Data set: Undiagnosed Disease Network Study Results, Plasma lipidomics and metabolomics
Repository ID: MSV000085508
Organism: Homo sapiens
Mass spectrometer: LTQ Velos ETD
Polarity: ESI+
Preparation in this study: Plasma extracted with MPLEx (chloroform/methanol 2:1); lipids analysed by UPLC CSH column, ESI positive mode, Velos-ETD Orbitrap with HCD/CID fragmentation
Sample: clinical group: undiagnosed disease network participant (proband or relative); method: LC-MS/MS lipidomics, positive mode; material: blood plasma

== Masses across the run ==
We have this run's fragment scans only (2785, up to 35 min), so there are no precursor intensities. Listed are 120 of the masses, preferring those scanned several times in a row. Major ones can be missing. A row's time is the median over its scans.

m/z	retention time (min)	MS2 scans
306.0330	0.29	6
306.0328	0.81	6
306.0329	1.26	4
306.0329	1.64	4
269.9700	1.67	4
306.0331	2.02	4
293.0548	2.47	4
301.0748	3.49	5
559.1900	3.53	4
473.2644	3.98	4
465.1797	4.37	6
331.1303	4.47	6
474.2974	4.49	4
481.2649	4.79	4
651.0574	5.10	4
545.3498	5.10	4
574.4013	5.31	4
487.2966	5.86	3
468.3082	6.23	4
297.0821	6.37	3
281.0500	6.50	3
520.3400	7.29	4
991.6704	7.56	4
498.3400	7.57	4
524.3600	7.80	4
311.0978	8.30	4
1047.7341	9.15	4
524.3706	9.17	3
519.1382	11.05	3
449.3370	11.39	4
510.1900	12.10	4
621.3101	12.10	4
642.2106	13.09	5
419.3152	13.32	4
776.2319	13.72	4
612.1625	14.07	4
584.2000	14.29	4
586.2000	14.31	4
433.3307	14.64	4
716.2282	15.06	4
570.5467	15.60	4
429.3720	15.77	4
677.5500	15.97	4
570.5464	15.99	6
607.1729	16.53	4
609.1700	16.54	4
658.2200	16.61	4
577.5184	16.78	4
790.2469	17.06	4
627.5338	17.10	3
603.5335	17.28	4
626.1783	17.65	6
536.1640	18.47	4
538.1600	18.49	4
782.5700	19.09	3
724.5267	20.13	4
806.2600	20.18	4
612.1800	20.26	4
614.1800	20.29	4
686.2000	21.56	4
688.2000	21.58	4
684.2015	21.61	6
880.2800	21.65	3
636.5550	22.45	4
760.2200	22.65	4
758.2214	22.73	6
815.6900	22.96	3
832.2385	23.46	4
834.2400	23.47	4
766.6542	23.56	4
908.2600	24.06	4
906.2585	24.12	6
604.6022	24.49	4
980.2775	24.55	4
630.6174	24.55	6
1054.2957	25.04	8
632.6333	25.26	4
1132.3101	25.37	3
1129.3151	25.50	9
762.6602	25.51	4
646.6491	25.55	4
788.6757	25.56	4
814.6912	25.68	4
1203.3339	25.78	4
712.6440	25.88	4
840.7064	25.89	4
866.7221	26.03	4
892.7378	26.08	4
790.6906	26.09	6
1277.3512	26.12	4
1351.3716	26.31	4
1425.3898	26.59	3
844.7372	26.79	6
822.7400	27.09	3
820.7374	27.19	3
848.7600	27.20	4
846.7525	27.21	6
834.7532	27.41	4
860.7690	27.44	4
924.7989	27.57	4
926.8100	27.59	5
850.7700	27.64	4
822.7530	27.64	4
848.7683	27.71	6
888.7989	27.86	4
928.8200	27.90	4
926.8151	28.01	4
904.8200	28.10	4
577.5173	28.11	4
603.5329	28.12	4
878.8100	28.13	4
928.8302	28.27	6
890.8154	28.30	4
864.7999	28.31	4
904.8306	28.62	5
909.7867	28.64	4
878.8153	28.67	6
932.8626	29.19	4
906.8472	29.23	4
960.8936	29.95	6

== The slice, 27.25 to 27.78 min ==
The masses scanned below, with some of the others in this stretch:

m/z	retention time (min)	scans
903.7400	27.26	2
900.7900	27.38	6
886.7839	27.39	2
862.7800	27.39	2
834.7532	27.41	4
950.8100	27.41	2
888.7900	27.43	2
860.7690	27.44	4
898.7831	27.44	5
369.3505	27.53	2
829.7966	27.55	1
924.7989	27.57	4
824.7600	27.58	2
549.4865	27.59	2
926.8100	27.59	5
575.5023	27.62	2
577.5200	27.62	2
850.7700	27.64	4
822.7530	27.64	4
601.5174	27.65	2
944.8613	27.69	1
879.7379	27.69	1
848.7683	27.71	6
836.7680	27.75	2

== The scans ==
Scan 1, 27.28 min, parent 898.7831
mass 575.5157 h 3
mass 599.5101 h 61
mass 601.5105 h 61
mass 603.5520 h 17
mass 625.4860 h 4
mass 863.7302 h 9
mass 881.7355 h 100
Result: Ion formula C57H104NO6+; adduct and structure open.

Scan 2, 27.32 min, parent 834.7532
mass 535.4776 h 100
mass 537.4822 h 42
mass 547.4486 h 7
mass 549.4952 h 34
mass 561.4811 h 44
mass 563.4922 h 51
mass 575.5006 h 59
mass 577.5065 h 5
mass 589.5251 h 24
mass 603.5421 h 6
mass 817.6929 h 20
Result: Best ion formula, uncertain: C52H100NO6+. A better scan would help confirm this.

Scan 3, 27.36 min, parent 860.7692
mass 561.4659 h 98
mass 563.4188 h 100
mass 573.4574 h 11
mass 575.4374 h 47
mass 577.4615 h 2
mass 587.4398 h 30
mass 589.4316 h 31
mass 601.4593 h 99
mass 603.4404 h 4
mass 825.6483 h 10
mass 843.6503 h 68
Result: Best ion formula, uncertain: C54H102NO6+. Some main peaks are unassigned, so the spectrum may be mixed.

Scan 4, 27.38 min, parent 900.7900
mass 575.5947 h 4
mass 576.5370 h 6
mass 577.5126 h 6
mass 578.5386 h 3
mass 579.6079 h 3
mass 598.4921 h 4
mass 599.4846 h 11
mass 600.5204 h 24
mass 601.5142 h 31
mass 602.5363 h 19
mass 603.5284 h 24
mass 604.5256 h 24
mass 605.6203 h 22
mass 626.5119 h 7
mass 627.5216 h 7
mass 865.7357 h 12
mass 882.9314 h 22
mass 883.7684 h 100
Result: Ion formula C57H104NO6+; adduct and structure open. What was isolated is the M+2 isotope of that ion.

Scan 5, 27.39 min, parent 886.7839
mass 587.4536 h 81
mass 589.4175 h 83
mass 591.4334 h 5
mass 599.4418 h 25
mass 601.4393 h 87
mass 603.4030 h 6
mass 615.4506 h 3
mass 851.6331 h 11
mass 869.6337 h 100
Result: Best ion formula, uncertain: C56H104NO6+. Some main peaks are unassigned, so the spectrum may be mixed.

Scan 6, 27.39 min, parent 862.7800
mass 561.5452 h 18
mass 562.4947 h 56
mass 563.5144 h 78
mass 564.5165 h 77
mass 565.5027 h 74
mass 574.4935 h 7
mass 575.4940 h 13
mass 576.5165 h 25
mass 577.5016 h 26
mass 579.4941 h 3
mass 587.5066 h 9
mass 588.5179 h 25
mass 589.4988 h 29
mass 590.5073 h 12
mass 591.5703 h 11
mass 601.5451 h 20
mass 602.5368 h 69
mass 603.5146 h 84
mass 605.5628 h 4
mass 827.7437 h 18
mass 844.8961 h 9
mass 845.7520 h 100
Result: Best ion formula, uncertain: C54H102NO6+. What was isolated is the M+2 isotope of that ion.

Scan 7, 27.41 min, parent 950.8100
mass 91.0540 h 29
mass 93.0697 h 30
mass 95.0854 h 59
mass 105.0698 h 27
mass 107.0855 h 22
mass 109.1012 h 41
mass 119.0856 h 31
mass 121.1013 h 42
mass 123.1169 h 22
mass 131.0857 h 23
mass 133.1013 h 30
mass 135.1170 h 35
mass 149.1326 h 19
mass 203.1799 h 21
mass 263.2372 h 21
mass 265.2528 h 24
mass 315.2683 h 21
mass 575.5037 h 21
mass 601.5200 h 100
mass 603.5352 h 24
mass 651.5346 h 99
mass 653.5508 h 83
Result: Best ion formula, uncertain: C61H108NO6+.
Peaks: 653.5508 C43H73O4+; 651.5346 C43H71O4+; 603.5352 C39H71O4+; 601.5200 C39H69O4+; 575.5037 C37H67O4+; 315.2683 C22H35O+; 265.2528 C18H33O+; 263.2372 C18H31O+; 203.1799 C15H23+; 149.1326 C11H17+; 135.1170 C10H15+; 133.1013 C10H13+; 131.0857 C10H11+; 123.1169 C9H15+; 121.1013 C9H13+; 119.0856 C9H11+; 109.1012 C8H13+; 107.0855 C8H11+; 105.0698 C8H9+; 95.0854 C7H11+; 93.0697 C7H9+; 91.0540 C7H7+

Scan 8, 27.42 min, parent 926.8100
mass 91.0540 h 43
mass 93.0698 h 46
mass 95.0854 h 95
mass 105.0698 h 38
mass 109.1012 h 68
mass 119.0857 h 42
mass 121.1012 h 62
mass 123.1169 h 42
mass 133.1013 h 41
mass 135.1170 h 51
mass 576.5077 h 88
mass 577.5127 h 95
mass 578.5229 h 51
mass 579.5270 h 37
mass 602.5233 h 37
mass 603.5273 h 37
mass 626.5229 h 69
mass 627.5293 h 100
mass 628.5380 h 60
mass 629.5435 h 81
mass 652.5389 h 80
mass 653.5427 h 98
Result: Ion formula C59H106NO6+; adduct and structure open. What was isolated is the M+2 isotope of that ion.

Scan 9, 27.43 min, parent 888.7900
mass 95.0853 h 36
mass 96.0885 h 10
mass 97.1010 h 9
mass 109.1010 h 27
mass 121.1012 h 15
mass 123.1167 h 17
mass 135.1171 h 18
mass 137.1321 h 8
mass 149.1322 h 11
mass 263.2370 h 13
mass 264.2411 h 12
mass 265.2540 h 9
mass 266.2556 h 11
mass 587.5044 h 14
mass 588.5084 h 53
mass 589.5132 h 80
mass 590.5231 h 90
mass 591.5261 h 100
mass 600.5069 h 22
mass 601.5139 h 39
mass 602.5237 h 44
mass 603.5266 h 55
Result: Ion formula C56H104NO6+; adduct and structure open. What was isolated is the M+2 isotope of that ion.

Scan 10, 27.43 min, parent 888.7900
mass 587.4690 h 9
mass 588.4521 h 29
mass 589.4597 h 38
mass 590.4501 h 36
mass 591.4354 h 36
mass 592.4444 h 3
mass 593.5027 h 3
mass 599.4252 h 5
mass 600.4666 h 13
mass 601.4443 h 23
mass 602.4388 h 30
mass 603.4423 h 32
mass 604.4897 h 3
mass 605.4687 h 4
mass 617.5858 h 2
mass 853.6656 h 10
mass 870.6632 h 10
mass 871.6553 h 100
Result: Best ion formula, uncertain: C56H104NO6+. What was isolated is the M+2 isotope of that ion.

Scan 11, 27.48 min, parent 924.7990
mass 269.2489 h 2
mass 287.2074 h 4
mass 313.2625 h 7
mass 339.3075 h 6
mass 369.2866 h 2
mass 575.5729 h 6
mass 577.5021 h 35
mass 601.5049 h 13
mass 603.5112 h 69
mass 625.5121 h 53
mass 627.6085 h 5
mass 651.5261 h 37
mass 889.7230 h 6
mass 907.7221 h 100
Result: Best ion formula, uncertain: C59H106NO6+. Some main peaks are unassigned, so the spectrum may be mixed.

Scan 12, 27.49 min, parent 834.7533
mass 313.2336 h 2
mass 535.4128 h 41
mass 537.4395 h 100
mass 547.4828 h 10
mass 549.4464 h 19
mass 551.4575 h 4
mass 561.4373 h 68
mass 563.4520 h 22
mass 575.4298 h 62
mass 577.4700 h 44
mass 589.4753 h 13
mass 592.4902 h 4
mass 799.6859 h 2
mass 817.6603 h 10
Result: Best ion formula, uncertain: C52H100NO6+.

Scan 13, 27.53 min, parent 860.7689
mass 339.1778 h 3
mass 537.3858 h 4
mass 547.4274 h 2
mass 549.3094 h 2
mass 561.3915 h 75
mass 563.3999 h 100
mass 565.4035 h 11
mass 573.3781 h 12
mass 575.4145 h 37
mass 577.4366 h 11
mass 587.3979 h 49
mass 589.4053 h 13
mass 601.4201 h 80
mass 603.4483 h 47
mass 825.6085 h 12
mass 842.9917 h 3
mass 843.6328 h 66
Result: Best ion formula, uncertain: C54H102NO6+. Some main peaks are unassigned, so the spectrum may be mixed.

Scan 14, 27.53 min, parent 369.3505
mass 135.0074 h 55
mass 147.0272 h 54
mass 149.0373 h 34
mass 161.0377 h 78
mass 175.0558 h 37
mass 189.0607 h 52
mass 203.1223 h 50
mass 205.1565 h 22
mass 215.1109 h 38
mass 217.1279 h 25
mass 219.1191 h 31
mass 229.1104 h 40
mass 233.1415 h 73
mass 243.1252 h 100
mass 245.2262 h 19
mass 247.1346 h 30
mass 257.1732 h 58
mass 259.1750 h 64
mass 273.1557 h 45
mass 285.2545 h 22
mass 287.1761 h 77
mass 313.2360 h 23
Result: Ion formula C27H45+; adduct and structure open. A better scan would help confirm this. Some main peaks are unassigned, so the spectrum may be mixed.

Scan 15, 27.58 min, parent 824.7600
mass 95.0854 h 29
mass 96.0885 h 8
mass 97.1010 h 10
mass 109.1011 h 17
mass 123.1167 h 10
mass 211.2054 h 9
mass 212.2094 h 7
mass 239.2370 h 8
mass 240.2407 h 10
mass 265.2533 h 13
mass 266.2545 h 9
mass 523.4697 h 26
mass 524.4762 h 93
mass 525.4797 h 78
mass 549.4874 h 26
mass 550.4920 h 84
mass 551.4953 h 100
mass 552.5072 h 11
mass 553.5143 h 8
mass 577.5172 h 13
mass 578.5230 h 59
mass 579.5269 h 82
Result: Best ion formula, uncertain: C51H100NO6+. What was isolated is the M+2 isotope of that ion.

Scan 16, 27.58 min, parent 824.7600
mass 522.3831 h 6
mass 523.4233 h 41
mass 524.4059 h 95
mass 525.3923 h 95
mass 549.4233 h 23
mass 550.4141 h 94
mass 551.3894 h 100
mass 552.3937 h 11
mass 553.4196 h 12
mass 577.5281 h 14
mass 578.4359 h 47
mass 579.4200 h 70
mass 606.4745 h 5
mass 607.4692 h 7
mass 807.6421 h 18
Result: Best ion formula, uncertain: C51H100NO6+. What was isolated is the M+2 isotope of that ion.

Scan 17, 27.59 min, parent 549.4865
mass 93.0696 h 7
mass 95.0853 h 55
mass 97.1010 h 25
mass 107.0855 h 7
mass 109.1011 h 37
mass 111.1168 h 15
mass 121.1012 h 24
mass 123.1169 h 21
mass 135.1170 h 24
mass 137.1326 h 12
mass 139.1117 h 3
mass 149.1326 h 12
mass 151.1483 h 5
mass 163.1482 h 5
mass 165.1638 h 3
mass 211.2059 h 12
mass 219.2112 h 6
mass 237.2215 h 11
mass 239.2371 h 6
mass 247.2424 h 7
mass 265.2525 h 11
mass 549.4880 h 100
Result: Ion formula C35H65O4+; adduct and structure open. Class: Glycerolipids.
Peaks: 549.4880 precursor; 265.2525 C18H33O+; 247.2424 C18H31+; 239.2371 C16H31O+; 237.2215 C16H29O+; 219.2112 C16H27+; 211.2059 C14H27O+; 165.1638 C12H21+; 163.1482 C12H19+; 151.1483 C11H19+; 149.1326 C11H17+; 139.1117 C9H15O+; 137.1326 C10H17+; 135.1170 C10H15+; 123.1169 C9H15+; 121.1012 C9H13+; 111.1168 C8H15+; 109.1011 C8H13+; 107.0855 C8H11+; 97.1010 C7H13+; 95.0853 C7H11+; 93.0696 C7H9+

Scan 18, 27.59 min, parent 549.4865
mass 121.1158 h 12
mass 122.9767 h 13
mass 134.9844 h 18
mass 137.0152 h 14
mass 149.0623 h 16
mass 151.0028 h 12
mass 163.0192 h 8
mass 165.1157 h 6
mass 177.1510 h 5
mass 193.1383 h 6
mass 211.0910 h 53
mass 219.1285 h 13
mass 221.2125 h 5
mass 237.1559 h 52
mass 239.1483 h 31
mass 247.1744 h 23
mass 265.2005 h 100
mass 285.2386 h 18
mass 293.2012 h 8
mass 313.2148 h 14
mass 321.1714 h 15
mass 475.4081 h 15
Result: Ion formula C35H65O4+; adduct and structure open. A better scan would help confirm this. Some main peaks are unassigned, so the spectrum may be mixed.

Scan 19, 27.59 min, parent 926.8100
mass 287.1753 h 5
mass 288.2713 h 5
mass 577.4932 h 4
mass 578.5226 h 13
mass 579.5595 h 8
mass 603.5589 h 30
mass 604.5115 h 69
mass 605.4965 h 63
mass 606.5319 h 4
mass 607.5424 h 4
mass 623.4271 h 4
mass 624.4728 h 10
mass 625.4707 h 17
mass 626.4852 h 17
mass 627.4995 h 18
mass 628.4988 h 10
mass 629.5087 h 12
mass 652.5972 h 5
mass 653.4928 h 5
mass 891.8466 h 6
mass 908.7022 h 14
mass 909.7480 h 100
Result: Best ion formula, uncertain: C59H106NO6+. What was isolated is the M+2 isotope of that ion.

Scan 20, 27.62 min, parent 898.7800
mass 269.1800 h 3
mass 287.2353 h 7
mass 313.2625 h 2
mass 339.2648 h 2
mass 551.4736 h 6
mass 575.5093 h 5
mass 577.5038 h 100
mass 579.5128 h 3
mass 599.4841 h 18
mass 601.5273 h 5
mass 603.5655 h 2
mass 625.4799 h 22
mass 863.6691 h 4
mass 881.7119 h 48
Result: Best ion formula, uncertain: C57H104NO6+. A better scan would help confirm this.

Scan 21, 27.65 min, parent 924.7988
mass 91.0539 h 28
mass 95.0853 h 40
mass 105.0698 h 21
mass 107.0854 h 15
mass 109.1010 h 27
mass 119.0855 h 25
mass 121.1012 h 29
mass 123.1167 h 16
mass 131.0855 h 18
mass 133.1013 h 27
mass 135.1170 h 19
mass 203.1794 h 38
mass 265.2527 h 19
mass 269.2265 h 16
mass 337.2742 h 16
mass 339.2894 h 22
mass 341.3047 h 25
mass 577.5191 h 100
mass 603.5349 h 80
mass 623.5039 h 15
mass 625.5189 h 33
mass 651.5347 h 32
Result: Lipid: TG 56:6 (C59H102O6, [M+NH4]+).
Peaks: 651.5347 C43H71O4+; 625.5189 C41H69O4+; 623.5039 C41H67O4+; 603.5349 C39H71O4+; 577.5191 C37H69O4+; 341.3047 C21H41O3+; 339.2894 C21H39O3+; 337.2742 C21H37O3+; 269.2265 C20H29+; 265.2527 C18H33O+; 203.1794 C15H23+; 135.1170 C10H15+; 133.1013 C10H13+; 131.0855 C10H11+; 123.1167 C9H15+; 121.1012 C9H13+; 119.0855 C9H11+; 109.1010 C8H13+; 107.0854 C8H11+; 105.0698 C8H9+; 95.0853 C7H11+; 91.0539 C7H7+

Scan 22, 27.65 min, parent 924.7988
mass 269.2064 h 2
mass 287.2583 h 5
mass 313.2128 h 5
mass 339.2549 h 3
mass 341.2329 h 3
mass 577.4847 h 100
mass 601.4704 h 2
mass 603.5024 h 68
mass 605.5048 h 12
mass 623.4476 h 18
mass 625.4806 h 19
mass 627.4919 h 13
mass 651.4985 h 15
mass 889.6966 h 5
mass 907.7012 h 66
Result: Best ion formula, uncertain: C59H106NO6+.

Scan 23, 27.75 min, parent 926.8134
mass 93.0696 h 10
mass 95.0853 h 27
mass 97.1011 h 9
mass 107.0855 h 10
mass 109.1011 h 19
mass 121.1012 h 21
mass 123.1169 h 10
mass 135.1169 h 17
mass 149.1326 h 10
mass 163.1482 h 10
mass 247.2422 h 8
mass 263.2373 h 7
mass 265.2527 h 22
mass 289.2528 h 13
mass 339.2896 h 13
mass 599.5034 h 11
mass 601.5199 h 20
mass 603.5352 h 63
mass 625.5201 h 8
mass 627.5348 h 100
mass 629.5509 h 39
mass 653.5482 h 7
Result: triacylglycerol; TG 56:5; C59H104O6; [M+NH4]+.
Peaks: 653.5482 C43H73O4+; 629.5509 C41H73O4+; 627.5348 C41H71O4+; 625.5201 C41H69O4+; 603.5352 C39H71O4+; 601.5199 C39H69O4+; 599.5034 C39H67O4+; 339.2896 C21H39O3+; 289.2528 C20H33O+; 265.2527 C18H33O+; 263.2373 C18H31O+; 247.2422 C18H31+; 163.1482 C12H19+; 149.1326 C11H17+; 135.1169 C10H15+; 123.1169 C9H15+; 121.1012 C9H13+; 109.1011 C8H13+; 107.0855 C8H11+; 97.1011 C7H13+; 95.0853 C7H11+; 93.0696 C7H9+

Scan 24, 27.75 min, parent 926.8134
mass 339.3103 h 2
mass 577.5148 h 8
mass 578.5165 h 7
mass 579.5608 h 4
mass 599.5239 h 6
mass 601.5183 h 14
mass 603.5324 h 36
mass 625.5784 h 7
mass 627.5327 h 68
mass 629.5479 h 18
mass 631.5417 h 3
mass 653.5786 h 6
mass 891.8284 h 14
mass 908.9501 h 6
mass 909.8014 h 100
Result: triacylglycerol; TG 56:5; C59H104O6; [M+NH4]+. Only the total of carbons and double bonds is known.
Peaks: 629.5479 C41H73O4+; 627.5327 C41H71O4+; 625.5784 C39H77O5+; 603.5324 C39H71O4+; 601.5183 C39H69O4+; 599.5239 C36H71O6+; 578.5165 C36H68NO4+

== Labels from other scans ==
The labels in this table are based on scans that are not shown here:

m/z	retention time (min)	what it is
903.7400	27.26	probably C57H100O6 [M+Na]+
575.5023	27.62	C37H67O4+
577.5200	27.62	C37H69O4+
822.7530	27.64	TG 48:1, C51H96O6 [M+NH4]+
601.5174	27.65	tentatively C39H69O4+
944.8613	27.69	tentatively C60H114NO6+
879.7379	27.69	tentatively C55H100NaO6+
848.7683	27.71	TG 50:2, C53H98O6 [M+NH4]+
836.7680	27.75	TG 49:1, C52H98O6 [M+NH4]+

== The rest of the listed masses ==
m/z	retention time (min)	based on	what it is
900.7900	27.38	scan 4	perhaps an isotope peak of C57H104NO6+
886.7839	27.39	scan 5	tentatively C56H104NO6+ (the spectrum may be mixed)
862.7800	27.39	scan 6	perhaps an isotope peak of C54H102NO6+
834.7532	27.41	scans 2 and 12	tentatively C52H100NO6+
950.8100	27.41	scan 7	tentatively C61H108NO6+
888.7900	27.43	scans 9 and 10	perhaps an isotope peak of C56H104NO6+
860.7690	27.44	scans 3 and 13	tentatively C54H102NO6+ (the spectrum may be mixed)
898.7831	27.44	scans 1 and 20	probably C57H104NO6+
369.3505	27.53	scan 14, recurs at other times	probably C27H45+ (the spectrum may be mixed) (perhaps background, or a peak's tail)
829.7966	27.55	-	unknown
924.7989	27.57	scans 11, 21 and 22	TG 56:6, C59H102O6 [M+NH4]+
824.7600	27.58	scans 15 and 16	perhaps an isotope peak of C51H100NO6+
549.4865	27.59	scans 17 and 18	C35H65O4+
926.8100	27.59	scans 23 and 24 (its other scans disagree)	TG 56:5, C59H104O6 [M+NH4]+
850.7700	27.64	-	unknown